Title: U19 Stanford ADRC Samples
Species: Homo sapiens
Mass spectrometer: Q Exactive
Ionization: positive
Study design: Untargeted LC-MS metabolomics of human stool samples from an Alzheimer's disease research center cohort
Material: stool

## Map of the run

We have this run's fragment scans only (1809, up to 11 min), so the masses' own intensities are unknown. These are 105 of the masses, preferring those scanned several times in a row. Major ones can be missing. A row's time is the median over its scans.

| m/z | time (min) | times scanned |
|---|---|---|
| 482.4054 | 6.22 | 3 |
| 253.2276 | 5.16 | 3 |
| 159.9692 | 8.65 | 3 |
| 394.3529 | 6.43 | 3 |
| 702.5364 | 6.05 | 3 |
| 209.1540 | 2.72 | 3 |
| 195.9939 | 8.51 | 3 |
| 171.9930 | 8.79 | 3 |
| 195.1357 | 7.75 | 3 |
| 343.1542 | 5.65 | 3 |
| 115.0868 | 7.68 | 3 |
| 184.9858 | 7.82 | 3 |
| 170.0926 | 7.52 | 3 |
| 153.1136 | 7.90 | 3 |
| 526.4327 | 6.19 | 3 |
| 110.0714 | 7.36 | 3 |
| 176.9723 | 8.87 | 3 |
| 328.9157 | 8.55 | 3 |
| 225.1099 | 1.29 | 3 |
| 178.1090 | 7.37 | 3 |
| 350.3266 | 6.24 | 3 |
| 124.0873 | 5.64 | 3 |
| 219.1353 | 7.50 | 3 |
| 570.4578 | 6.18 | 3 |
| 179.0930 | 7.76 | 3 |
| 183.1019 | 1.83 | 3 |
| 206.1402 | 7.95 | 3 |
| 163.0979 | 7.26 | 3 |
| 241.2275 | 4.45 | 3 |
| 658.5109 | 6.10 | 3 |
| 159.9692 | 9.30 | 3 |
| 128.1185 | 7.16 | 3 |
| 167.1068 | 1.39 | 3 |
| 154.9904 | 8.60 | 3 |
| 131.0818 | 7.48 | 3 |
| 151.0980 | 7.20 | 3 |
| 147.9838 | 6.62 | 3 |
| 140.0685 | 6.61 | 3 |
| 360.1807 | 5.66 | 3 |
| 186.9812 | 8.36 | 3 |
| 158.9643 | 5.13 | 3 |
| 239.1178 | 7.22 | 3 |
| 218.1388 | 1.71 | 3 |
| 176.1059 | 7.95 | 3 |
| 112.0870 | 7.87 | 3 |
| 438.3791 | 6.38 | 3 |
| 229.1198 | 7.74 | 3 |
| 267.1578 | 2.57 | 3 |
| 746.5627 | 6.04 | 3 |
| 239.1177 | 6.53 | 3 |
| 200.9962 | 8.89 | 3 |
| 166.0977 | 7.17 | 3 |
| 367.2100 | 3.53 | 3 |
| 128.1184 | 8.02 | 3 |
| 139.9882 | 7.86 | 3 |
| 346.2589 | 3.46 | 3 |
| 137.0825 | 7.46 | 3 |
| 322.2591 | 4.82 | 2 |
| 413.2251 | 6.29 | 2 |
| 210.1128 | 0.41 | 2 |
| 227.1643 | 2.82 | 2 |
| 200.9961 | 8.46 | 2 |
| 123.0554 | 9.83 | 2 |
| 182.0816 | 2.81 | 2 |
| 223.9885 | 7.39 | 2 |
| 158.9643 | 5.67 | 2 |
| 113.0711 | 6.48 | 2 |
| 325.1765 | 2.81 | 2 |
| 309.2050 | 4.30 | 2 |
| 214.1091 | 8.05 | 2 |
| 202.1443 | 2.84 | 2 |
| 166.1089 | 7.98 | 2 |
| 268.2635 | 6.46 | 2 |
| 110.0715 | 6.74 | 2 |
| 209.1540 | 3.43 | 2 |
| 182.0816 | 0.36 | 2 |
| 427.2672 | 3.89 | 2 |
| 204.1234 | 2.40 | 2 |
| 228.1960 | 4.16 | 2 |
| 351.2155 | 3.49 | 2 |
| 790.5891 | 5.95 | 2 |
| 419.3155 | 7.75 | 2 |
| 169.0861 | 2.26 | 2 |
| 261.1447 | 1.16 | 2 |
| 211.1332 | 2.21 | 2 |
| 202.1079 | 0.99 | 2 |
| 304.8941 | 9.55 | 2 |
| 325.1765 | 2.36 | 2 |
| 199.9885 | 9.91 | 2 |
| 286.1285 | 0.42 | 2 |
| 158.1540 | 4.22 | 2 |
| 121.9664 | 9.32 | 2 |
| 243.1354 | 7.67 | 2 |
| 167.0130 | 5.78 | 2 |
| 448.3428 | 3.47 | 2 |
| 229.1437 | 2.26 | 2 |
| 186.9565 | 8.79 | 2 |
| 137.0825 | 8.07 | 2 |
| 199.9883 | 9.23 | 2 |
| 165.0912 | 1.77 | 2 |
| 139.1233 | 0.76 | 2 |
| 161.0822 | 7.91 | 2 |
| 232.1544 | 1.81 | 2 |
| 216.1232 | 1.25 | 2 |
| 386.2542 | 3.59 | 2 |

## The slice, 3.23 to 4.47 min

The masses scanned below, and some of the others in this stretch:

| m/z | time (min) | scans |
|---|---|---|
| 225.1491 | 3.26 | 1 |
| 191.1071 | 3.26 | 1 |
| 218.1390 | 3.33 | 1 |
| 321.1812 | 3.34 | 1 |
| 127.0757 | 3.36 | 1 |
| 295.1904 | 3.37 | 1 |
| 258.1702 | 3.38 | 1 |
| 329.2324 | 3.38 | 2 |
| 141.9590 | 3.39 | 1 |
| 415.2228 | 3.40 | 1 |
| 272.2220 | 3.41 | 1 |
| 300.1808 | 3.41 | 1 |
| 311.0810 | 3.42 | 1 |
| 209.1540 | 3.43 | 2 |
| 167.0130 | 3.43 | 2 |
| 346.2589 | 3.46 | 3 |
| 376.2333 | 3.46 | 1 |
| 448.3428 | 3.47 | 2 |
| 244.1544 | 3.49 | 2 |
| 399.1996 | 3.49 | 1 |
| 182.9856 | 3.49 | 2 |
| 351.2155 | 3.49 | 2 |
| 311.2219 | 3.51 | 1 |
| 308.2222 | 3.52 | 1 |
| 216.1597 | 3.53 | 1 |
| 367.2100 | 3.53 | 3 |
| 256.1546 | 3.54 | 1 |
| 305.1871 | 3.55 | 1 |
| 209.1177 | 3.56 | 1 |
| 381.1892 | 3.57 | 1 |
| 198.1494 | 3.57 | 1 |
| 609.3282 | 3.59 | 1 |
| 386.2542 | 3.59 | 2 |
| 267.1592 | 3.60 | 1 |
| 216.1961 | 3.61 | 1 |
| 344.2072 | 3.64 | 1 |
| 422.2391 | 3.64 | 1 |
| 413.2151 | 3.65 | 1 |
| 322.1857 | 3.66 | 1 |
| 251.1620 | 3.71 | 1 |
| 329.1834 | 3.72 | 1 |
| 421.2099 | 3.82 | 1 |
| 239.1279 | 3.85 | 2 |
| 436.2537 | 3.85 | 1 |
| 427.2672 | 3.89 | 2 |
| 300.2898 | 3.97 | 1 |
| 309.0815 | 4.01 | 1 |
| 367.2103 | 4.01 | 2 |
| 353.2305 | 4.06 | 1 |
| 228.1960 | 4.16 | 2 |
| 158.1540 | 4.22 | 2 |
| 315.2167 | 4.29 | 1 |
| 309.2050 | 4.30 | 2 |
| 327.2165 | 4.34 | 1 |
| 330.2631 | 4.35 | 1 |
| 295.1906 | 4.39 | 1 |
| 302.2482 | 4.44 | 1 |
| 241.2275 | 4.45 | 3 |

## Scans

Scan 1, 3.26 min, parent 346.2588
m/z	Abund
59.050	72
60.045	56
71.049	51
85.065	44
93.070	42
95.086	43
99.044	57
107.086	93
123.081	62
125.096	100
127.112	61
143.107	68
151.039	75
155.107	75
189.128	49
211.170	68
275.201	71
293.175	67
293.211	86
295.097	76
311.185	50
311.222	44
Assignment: Ion formula probably C18H36NO5+. Confidence 0.80.
Annotated peaks: 59.050 = C3H7O+; 71.049 = C4H7O+; 85.065 = C5H9O+; 93.070 = C7H9+; 95.086 = C7H11+; 99.044 = C5H7O2+; 107.086 = C8H11+; 123.081 = C8H11O+; 125.096 = C8H13O+; 127.112 = C8H15O+; 143.107 = C8H15O2+; 151.039 = C8H7O3+; 155.107 = C9H15O2+ (loss of C9H21NO3); 189.128 = C13H17O+; 211.170 = C13H23O2+ (loss of C5H13NO3); 275.201 = C18H27O2+; 293.211 = C18H29O3+ (loss of 2 H2O + NH3); 311.222 = C18H31O4+ (loss of H2O + NH3)

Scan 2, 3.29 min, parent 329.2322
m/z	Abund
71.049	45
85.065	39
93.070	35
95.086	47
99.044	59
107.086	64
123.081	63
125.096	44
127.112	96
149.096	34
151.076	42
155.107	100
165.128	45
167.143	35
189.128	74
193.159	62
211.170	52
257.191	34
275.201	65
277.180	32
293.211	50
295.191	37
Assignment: Ion C18H33O5+, likely [M+H]+ of C18H32O5; structure open. Confidence 0.82.
Annotated peaks: 71.049 = C4H7O+; 85.065 = C5H9O+; 93.070 = C7H9+; 95.086 = C7H11+; 99.044 = C5H7O2+; 107.086 = C8H11+; 123.081 = C8H11O+; 125.096 = C8H13O+; 127.112 = C8H15O+; 149.096 = C10H13O+; 151.076 = C9H11O2+; 155.107 = C9H15O2+ (loss of C9H18O3); 165.128 = C11H17O+ (loss of C7H16O4); 167.143 = C11H19O+ (loss of C7H14O4); 193.159 = C13H21O+ (loss of C5H12O4); 211.170 = C13H23O2+ (loss of C5H10O3); 257.191 = C18H25O+; 275.201 = C18H27O2+ (loss of 3 H2O); 277.180 = C17H25O3+; 293.211 = C18H29O3+ (loss of 2 H2O); 295.191 = C17H27O4+

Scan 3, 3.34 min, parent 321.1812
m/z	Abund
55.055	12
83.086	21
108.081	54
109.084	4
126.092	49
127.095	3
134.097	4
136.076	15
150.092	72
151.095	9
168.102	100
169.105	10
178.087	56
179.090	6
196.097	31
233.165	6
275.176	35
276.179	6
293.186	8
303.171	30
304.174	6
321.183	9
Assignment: The ion is C17H25N2O4+. Confidence 1.00.
Annotated peaks: 55.055 = C4H7+; 83.086 = C6H11+; 108.081 = C7H10N+; 126.092 = C7H12NO+ (loss of C10H13NO3); 134.097 = C9H12N+ (loss of C8H13NO4); 136.076 = C8H10NO+ (loss of C9H15NO3); 150.092 = C9H12NO+ (loss of C8H13NO3); 168.102 = C9H14NO2+ (loss of C8H11NO2); 178.087 = C10H12NO2+ (loss of C7H13NO2); 196.097 = C10H14NO3+ (loss of C7H11NO); 233.165 = C14H21N2O+ (loss of C3H4O3); 275.176 = C16H23N2O2+ (loss of CH2O2); 293.186 = C16H25N2O3+ (loss of CO); 303.171 = C17H23N2O3+ (loss of H2O); 321.183 = C17H25N2O4+ precursor

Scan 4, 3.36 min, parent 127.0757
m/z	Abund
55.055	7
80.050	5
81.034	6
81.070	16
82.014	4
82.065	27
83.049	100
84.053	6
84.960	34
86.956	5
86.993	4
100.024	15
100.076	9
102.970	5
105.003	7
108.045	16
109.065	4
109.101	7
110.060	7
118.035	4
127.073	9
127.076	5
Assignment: The ion is C7H11O2+. May be an in-source fragment. Confidence 0.94.
Annotated peaks: 55.055 = C4H7+ (loss of C3H4O2); 81.034 = C5H5O+ (loss of C2H6O); 81.070 = C6H9+ (loss of CH2O2); 83.049 = C5H7O+ (loss of C2H4O); 109.065 = C7H9O+ (loss of H2O); 127.076 = C7H11O2+ precursor

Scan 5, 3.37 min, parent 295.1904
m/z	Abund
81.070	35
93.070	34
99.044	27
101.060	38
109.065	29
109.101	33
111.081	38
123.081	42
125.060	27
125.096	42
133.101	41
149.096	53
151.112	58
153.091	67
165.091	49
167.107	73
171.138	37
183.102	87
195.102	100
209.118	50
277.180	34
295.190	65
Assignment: The ion is C17H27O4+. Confidence 0.99.
Annotated peaks: 81.070 = C6H9+; 93.070 = C7H9+; 99.044 = C5H7O2+ (loss of C12H20O2); 101.060 = C5H9O2+ (loss of C12H18O2); 109.065 = C7H9O+ (loss of C10H18O3); 109.101 = C8H13+ (loss of C9H14O4); 111.081 = C7H11O+ (loss of C10H16O3); 123.081 = C8H11O+ (loss of C9H16O3); 125.060 = C7H9O2+ (loss of C10H18O2); 125.096 = C8H13O+ (loss of C9H14O3); 133.101 = C10H13+ (loss of C7H14O4); 149.096 = C10H13O+ (loss of C7H14O3); 151.112 = C10H15O+ (loss of C7H12O3); 153.091 = C9H13O2+ (loss of C8H14O2); 165.091 = C10H13O2+ (loss of C7H14O2); 167.107 = C10H15O2+ (loss of C7H12O2); 171.138 = C10H19O2+ (loss of C7H8O2); 183.102 = C10H15O3+ (loss of C7H12O); 195.102 = C11H15O3+ (loss of C6H12O); 209.118 = C12H17O3+ (loss of C5H10O); 277.180 = C17H25O3+ (loss of H2O); 295.190 = C17H27O4+ precursor

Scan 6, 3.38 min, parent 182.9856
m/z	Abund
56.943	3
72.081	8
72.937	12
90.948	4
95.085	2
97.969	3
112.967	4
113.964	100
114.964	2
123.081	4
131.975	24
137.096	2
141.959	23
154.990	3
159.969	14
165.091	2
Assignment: Likely inorganic or metal-containing ion. Confidence 0.80.

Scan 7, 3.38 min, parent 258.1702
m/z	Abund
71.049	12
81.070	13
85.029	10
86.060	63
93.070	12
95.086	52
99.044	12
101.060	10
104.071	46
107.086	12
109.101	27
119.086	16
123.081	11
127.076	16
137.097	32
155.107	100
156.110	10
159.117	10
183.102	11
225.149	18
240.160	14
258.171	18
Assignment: The ion is C13H24NO4+. Confidence 1.00.
Annotated peaks: 71.049 = C4H7O+ (loss of C9H17NO3); 81.070 = C6H9+ (loss of C7H15NO4); 85.029 = C4H5O2+ (loss of C9H19NO2); 86.060 = C4H8NO+ (loss of C9H16O3); 93.070 = C7H9+ (loss of C6H15NO4); 95.086 = C7H11+ (loss of C6H13NO4); 99.044 = C5H7O2+ (loss of C8H17NO2); 101.060 = C5H9O2+ (loss of C8H15NO2); 104.071 = C4H10NO2+ (loss of C9H14O2); 107.086 = C8H11+ (loss of C5H13NO4); 109.101 = C8H13+ (loss of C5H11NO4); 119.086 = C9H11+; 123.081 = C8H11O+ (loss of C5H13NO3); 127.076 = C7H11O2+ (loss of C6H13NO2); 137.097 = C9H13O+ (loss of C4H11NO3); 155.107 = C9H15O2+ (loss of C4H9NO2); 159.117 = C12H15+; 183.102 = C10H15O3+ (loss of C3H9NO); 240.160 = C13H22NO3+ (loss of H2O); 258.171 = C13H24NO4+ precursor

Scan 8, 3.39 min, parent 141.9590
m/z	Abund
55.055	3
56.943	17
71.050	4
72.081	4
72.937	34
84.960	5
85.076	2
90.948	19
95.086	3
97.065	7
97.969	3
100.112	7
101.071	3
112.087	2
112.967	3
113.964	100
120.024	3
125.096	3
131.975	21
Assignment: Likely inorganic or metal-containing ion. Confidence 0.80.

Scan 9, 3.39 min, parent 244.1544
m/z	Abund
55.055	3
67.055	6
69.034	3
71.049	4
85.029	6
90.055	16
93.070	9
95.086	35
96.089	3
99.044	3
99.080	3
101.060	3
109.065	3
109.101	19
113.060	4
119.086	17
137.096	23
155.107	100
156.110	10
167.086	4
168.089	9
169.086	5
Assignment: The ion is C12H22NO4+. Confidence 1.00.
Annotated peaks: 67.055 = C5H7+ (loss of C7H15NO4); 85.029 = C4H5O2+ (loss of C8H17NO2); 90.055 = C3H8NO2+ (loss of C9H14O2); 93.070 = C7H9+ (loss of C5H13NO4); 95.086 = C7H11+ (loss of C5H11NO4); 109.101 = C8H13+ (loss of C4H9NO4); 113.060 = C6H9O2+ (loss of C6H13NO2); 119.086 = C9H11+; 137.096 = C9H13O+ (loss of C3H9NO3); 155.107 = C9H15O2+ (loss of C3H7NO2); 169.086 = C9H13O3+ (loss of C3H9NO)

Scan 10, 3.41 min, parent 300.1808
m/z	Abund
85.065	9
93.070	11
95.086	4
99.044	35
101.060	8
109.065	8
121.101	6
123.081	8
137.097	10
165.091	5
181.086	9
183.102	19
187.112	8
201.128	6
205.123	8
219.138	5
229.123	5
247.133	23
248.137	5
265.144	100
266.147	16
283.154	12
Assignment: Ion C15H26NO5+, likely [M+NH4]+ of C15H22O5; structure open. Confidence 0.96.
Annotated peaks: 85.065 = C5H9O+; 93.070 = C7H9+; 95.086 = C7H11+; 99.044 = C5H7O2+; 101.060 = C5H9O2+ (loss of C10H17NO3); 109.065 = C7H9O+ (loss of C8H17NO4); 121.101 = C9H13+ (loss of C6H13NO5); 123.081 = C8H11O+ (loss of C7H15NO4); 137.097 = C9H13O+ (loss of C6H13NO4); 165.091 = C10H13O2+ (loss of C5H13NO3); 181.086 = C10H13O3+ (loss of C5H13NO2); 183.102 = C10H15O3+ (loss of C5H11NO2); 187.112 = C13H15O+; 201.128 = C14H17O+; 205.123 = C13H17O2+; 219.138 = C14H19O2+; 229.123 = C15H17O2+; 247.133 = C15H19O3+ (loss of 2 H2O + NH3); 265.144 = C15H21O4+ (loss of H2O + NH3); 283.154 = C15H23O5+ (loss of NH3)

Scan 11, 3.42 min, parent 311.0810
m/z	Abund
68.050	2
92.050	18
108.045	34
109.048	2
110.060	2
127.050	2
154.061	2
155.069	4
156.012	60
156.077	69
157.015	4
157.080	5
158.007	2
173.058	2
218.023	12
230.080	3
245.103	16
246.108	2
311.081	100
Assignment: Putatively Sulfadimethoxine (C12H14N4O4S, [M+H]+): COc1cc(NS(=O)(=O)c2ccc(N)cc2)nc(OC)n1 The spectrum does not separate it from Sulfadoxine (COc1ncnc(NS(=O)(=O)c2ccc(N)cc2)c1OC). (Benzene and substituted derivatives).
Annotated peaks: 92.050 = C6H6N+; 108.045 = C6H6NO+; 110.060 = C6H8NO+; 127.050 = C5H7N2O2+ (loss of C7H8N2O2S); 154.061 = C6H8N3O2+ (loss of C6H7NO2S); 156.012 = C6H6NO2S+ (loss of C6H9N3O2); 156.077 = C6H10N3O2+ (loss of C6H5NO2S); 218.023 = C6H8N3O4S+ (loss of C6H7N); 245.103 = C12H13N4O2+ (loss of H2O2S); 311.081 = C12H15N4O4S+ precursor

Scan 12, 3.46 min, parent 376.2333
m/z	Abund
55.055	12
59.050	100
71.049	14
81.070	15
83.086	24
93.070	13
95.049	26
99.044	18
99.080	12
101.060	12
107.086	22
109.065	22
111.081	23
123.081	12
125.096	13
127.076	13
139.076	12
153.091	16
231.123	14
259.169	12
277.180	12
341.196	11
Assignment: Ion C18H34NO7+, likely [M+NH4]+ of C18H30O7; structure open. Confidence 0.96.
Annotated peaks: 55.055 = C4H7+; 59.050 = C3H7O+; 71.049 = C4H7O+; 81.070 = C6H9+; 83.086 = C6H11+; 93.070 = C7H9+; 95.049 = C6H7O+; 99.044 = C5H7O2+; 99.080 = C6H11O+; 101.060 = C5H9O2+; 107.086 = C8H11+; 109.065 = C7H9O+; 111.081 = C7H11O+; 123.081 = C8H11O+; 125.096 = C8H13O+; 127.076 = C7H11O2+; 139.076 = C8H11O2+; 153.091 = C9H13O2+; 231.123 = C11H19O5+ (loss of C7H15NO2); 259.169 = C17H23O2+; 277.180 = C17H25O3+; 341.196 = C18H29O6+ (loss of H2O + NH3)

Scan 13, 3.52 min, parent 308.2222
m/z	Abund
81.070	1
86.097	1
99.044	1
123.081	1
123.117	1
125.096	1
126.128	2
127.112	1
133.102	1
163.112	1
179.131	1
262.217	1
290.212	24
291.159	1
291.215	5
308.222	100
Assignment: Ion C18H30NO3+, likely [M+H]+ of C18H29NO3; structure open. Confidence 0.97.
Annotated peaks: 86.097 = C5H12N+; 126.128 = C8H16N+ (loss of C10H14O3); 262.217 = C17H28NO+ (loss of CH2O2); 290.212 = C18H28NO2+ (loss of H2O); 308.222 = C18H30NO3+ precursor
Ranked candidates for C18H29NO3 [M+H]+: 1-hydroxy-12-(5-hydroxy-6-methylpyridin-2-yl)dodecan-6-one, Cc1nc(CCCCCCC(=O)CCCCCO)ccc1O: 6%; 12-(4-hydroxyanilino)dodecanoic acid, O=C(O)CCCCCCCCCCCNc1ccc(O)cc1: 4%; O=C(O)CC1(CN2CC3(CCCCC3)CC2=O)CCCCC1: 3%; something else: 87%

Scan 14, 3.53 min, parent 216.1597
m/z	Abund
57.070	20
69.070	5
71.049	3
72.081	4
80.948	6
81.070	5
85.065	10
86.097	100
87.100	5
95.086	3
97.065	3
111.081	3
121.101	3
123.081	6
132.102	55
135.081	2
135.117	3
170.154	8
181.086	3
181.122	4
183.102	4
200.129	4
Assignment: Ion C11H22NO3+, likely [M+H]+ of C11H21NO3; structure open. Confidence 0.95. Class: Carboxylic acids and derivatives.
Annotated peaks: 57.070 = C4H9+ (loss of C7H13NO3); 69.070 = C5H9+ (loss of C6H13NO3); 72.081 = C4H10N+ (loss of C7H12O3); 81.070 = C6H9+ (loss of C5H13NO3); 85.065 = C5H9O+ (loss of C6H13NO2); 86.097 = C5H12N+ (loss of C6H10O3); 123.081 = C8H11O+; 132.102 = C6H14NO2+ (loss of C5H8O); 170.154 = C10H20NO+ (loss of CH2O2); 181.122 = C11H17O2+ (loss of H2O + NH3)
Ranked candidates for C11H21NO3 [M+H]+: 4-methyl-2-(3-methylbutanoylamino)pentanoic acid, CC(C)CC(=O)NC(CC(C)C)C(=O)O (in silico): 5%; 4-methyl-2-(2-methylbutanoylamino)pentanoic acid, CCC(C)C(=O)NC(CC(C)C)C(=O)O: 5%; something else: 90%

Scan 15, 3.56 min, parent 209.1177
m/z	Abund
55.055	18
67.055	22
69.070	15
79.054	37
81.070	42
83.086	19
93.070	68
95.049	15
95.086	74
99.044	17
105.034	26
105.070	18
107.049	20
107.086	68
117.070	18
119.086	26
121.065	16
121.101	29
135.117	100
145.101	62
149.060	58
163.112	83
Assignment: The ion is C12H17O3+. Confidence 1.00.
Annotated peaks: 55.055 = C4H7+ (loss of C8H10O3); 67.055 = C5H7+ (loss of C7H10O3); 69.070 = C5H9+ (loss of C7H8O3); 79.054 = C6H7+ (loss of C6H10O3); 81.070 = C6H9+ (loss of C6H8O3); 83.086 = C6H11+ (loss of C6H6O3); 93.070 = C7H9+ (loss of C5H8O3); 95.049 = C6H7O+ (loss of C6H10O2); 95.086 = C7H11+ (loss of C5H6O3); 99.044 = C5H7O2+ (loss of C7H10O); 105.034 = C7H5O+ (loss of C5H12O2); 105.070 = C8H9+ (loss of C4H8O3); 107.049 = C7H7O+ (loss of C5H10O2); 107.086 = C8H11+ (loss of C4H6O3); 117.070 = C9H9+ (loss of C3H8O3); 119.086 = C9H11+ (loss of C3H6O3); 121.065 = C8H9O+ (loss of C4H8O2); 121.101 = C9H13+ (loss of C3H4O3); 135.117 = C10H15+ (loss of C2H2O3); 145.101 = C11H13+ (loss of CH2O2 + H2O); 149.060 = C9H9O2+ (loss of C3H8O); 163.112 = C11H15O+ (loss of CH2O2)

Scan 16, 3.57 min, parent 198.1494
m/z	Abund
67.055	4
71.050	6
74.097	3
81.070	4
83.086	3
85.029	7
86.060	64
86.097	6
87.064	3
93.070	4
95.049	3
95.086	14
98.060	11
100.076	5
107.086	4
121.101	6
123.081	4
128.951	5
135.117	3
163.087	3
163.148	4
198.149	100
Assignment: The ion is C11H20NO2+. Confidence 0.99.
Annotated peaks: 67.055 = C5H7+ (loss of C6H13NO2); 71.050 = C4H7O+ (loss of C7H13NO); 74.097 = C4H12N+ (loss of C7H8O2); 81.070 = C6H9+ (loss of C5H11NO2); 83.086 = C6H11+ (loss of C5H9NO2); 85.029 = C4H5O2+ (loss of C7H15N); 86.060 = C4H8NO+ (loss of C7H12O); 86.097 = C5H12N+ (loss of C6H8O2); 93.070 = C7H9+ (loss of C4H11NO2); 95.049 = C6H7O+ (loss of C5H13NO); 95.086 = C7H11+ (loss of C4H9NO2); 98.060 = C5H8NO+ (loss of C6H12O); 100.076 = C5H10NO+ (loss of C6H10O); 107.086 = C8H11+ (loss of C3H9NO2); 121.101 = C9H13+ (loss of C2H7NO2); 123.081 = C8H11O+ (loss of C3H9NO); 135.117 = C10H15+ (loss of CH5NO2); 198.149 = C11H20NO2+ precursor

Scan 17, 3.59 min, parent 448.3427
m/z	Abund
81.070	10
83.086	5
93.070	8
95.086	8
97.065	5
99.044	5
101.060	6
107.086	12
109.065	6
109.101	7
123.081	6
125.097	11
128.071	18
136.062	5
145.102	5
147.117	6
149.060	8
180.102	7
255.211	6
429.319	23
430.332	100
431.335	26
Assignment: The ion is C27H46NO4+. Confidence 0.99. Class: Steroids and steroid derivatives.
Annotated peaks: 81.070 = C6H9+; 83.086 = C6H11+; 93.070 = C7H9+; 95.086 = C7H11+; 97.065 = C6H9O+; 99.044 = C5H7O2+; 101.060 = C5H9O2+; 107.086 = C8H11+; 109.065 = C7H9O+; 109.101 = C8H13+; 123.081 = C8H11O+; 125.097 = C8H13O+; 128.071 = C6H10NO2+; 145.102 = C11H13+; 147.117 = C11H15+; 149.060 = C9H9O2+; 180.102 = C10H14NO2+; 255.211 = C19H27+ (loss of C8H19NO4); 430.332 = C27H44NO3+ (loss of H2O)

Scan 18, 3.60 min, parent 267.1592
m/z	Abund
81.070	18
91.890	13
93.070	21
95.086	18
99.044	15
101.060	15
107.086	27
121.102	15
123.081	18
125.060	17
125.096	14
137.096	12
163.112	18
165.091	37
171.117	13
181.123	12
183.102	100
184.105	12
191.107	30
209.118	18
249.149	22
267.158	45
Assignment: The ion is C15H23O4+. Confidence 1.00.
Annotated peaks: 81.070 = C6H9+ (loss of C9H14O4); 93.070 = C7H9+ (loss of C8H14O4); 95.086 = C7H11+ (loss of C8H12O4); 99.044 = C5H7O2+ (loss of C10H16O2); 101.060 = C5H9O2+ (loss of C10H14O2); 107.086 = C8H11+ (loss of C7H12O4); 121.102 = C9H13+ (loss of C6H10O4); 123.081 = C8H11O+ (loss of C7H12O3); 125.060 = C7H9O2+ (loss of C8H14O2); 125.096 = C8H13O+ (loss of C7H10O3); 137.096 = C9H13O+ (loss of C6H10O3); 163.112 = C11H15O+ (loss of C4H8O3); 165.091 = C10H13O2+ (loss of C5H10O2); 171.117 = C13H15+; 181.123 = C11H17O2+ (loss of C4H6O2); 183.102 = C10H15O3+ (loss of C5H8O); 191.107 = C12H15O2+ (loss of C3H8O2); 209.118 = C12H17O3+ (loss of C3H6O); 249.149 = C15H21O3+ (loss of H2O); 267.158 = C15H23O4+ precursor

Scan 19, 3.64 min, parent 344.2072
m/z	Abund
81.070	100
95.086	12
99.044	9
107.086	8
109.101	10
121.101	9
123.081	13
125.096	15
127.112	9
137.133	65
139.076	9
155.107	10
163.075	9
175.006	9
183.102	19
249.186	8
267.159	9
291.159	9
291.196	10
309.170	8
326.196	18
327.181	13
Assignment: The ion is C17H30NO6+. Confidence 0.96.
Annotated peaks: 81.070 = C6H9+; 95.086 = C7H11+; 99.044 = C5H7O2+; 107.086 = C8H11+; 109.101 = C8H13+; 121.101 = C9H13+; 123.081 = C8H11O+; 125.096 = C8H13O+; 127.112 = C8H15O+; 137.133 = C10H17+; 139.076 = C8H11O2+; 155.107 = C9H15O2+ (loss of C8H15NO4); 163.075 = C10H11O2+; 183.102 = C10H15O3+ (loss of C7H15NO3); 249.186 = C16H25O2+ (loss of CH5NO4); 267.159 = C15H23O4+ (loss of C2H7NO2); 291.159 = C17H23O4+ (loss of 2 H2O + NH3); 309.170 = C17H25O5+ (loss of H2O + NH3); 326.196 = C17H28NO5+ (loss of H2O); 327.181 = C17H27O6+ (loss of NH3)

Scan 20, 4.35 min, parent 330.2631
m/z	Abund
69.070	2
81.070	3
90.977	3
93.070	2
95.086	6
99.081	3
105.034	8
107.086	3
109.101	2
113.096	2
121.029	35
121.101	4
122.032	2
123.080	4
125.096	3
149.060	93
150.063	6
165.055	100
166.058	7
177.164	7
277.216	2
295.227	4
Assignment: Ion C18H36NO4+, likely [M+NH4]+ of C18H32O4; structure open. Confidence 0.86.
Annotated peaks: 95.086 = C7H11+; 105.034 = C7H5O+; 121.029 = C7H5O2+; 121.101 = C9H13+; 149.060 = C9H9O2+; 177.164 = C13H21+

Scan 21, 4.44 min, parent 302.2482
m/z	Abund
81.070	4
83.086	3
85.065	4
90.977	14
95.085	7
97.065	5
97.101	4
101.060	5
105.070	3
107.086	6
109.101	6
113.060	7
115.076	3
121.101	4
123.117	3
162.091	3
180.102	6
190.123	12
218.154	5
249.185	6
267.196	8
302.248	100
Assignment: Ion formula probably C20H32NO+. Confidence 0.60.
Annotated peaks: 81.070 = C6H9+; 83.086 = C6H11+; 85.065 = C5H9O+; 95.085 = C7H11+; 97.065 = C6H9O+; 97.101 = C7H13+; 105.070 = C8H9+ (loss of C12H23NO); 107.086 = C8H11+ (loss of C12H21NO); 109.101 = C8H13+ (loss of C12H19NO); 121.101 = C9H13+ (loss of C11H19NO); 123.117 = C9H15+ (loss of C11H17NO); 162.091 = C10H12NO+ (loss of C10H20); 190.123 = C12H16NO+ (loss of C8H16); 218.154 = C14H20NO+ (loss of C6H12); 302.248 = C20H32NO+ precursor

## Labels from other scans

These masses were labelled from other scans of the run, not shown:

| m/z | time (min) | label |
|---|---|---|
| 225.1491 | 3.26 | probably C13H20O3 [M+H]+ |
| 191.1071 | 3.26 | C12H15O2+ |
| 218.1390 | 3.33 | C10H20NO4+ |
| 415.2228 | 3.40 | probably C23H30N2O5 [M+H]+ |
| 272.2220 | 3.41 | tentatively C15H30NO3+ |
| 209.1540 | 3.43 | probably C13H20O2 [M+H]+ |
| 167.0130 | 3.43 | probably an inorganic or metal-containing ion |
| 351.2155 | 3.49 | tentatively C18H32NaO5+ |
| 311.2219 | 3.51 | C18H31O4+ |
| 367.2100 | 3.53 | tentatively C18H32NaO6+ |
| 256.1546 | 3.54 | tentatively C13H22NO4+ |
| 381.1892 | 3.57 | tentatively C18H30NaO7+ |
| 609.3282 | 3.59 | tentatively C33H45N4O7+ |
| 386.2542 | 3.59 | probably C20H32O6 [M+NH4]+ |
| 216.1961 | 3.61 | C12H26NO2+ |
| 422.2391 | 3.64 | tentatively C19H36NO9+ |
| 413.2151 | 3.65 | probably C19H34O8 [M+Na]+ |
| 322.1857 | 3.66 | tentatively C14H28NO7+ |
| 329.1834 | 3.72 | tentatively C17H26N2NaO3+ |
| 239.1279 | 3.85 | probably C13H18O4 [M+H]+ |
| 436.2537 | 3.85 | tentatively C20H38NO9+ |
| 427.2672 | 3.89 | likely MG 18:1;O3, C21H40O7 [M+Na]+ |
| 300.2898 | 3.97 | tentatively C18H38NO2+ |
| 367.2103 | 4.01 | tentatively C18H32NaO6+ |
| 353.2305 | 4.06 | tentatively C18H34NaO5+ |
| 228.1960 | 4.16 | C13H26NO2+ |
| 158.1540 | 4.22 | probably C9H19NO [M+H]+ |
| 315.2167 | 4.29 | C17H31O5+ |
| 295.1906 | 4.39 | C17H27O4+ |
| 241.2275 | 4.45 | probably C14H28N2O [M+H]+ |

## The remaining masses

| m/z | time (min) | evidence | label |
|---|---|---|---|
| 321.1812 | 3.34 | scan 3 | C17H25N2O4+ |
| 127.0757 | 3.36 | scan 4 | probably C7H11O2+ |
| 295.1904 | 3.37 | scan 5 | C17H27O4+ |
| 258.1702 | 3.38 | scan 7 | C13H24NO4+ |
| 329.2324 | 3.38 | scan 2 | probably C18H32O5 [M+H]+ |
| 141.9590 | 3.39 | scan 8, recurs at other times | probably an inorganic or metal-containing ion (perhaps background, or a peak's tail) |
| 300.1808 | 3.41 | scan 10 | probably C15H22O5 [M+NH4]+ |
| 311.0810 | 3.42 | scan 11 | putatively Sulfadimethoxine or an isomer, C12H14N4O4S [M+H]+, often an added standard |
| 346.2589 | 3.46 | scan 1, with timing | probably [M+NH4]+ of the molecule that gives 329.2324 (C18H32O5) |
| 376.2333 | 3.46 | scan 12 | probably C18H30O7 [M+NH4]+ |
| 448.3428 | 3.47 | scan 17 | C27H46NO4+ |
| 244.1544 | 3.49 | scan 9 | C12H22NO4+ |
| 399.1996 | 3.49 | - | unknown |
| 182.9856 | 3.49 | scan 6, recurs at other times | probably an inorganic or metal-containing ion (perhaps background, or a peak's tail) |
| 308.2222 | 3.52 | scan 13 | probably C18H29NO3 [M+H]+ |
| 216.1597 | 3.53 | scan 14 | probably C11H21NO3 [M+H]+ |
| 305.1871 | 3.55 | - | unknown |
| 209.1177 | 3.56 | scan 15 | C12H17O3+ |
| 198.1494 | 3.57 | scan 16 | C11H20NO2+ |
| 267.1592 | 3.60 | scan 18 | C15H23O4+ |
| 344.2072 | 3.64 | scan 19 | C17H30NO6+ |
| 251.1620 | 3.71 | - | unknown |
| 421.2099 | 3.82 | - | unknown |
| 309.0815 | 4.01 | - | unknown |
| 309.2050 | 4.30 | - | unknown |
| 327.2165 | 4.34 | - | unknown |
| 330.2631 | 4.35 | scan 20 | probably C18H32O4 [M+NH4]+ |
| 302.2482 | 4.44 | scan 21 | tentatively C20H32NO+ |

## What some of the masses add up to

- At 3.38 min, 2 masses probably come from one molecule, C18H32O5: 329.2324 [M+H]+ and 346.2589 [M+NH4]+.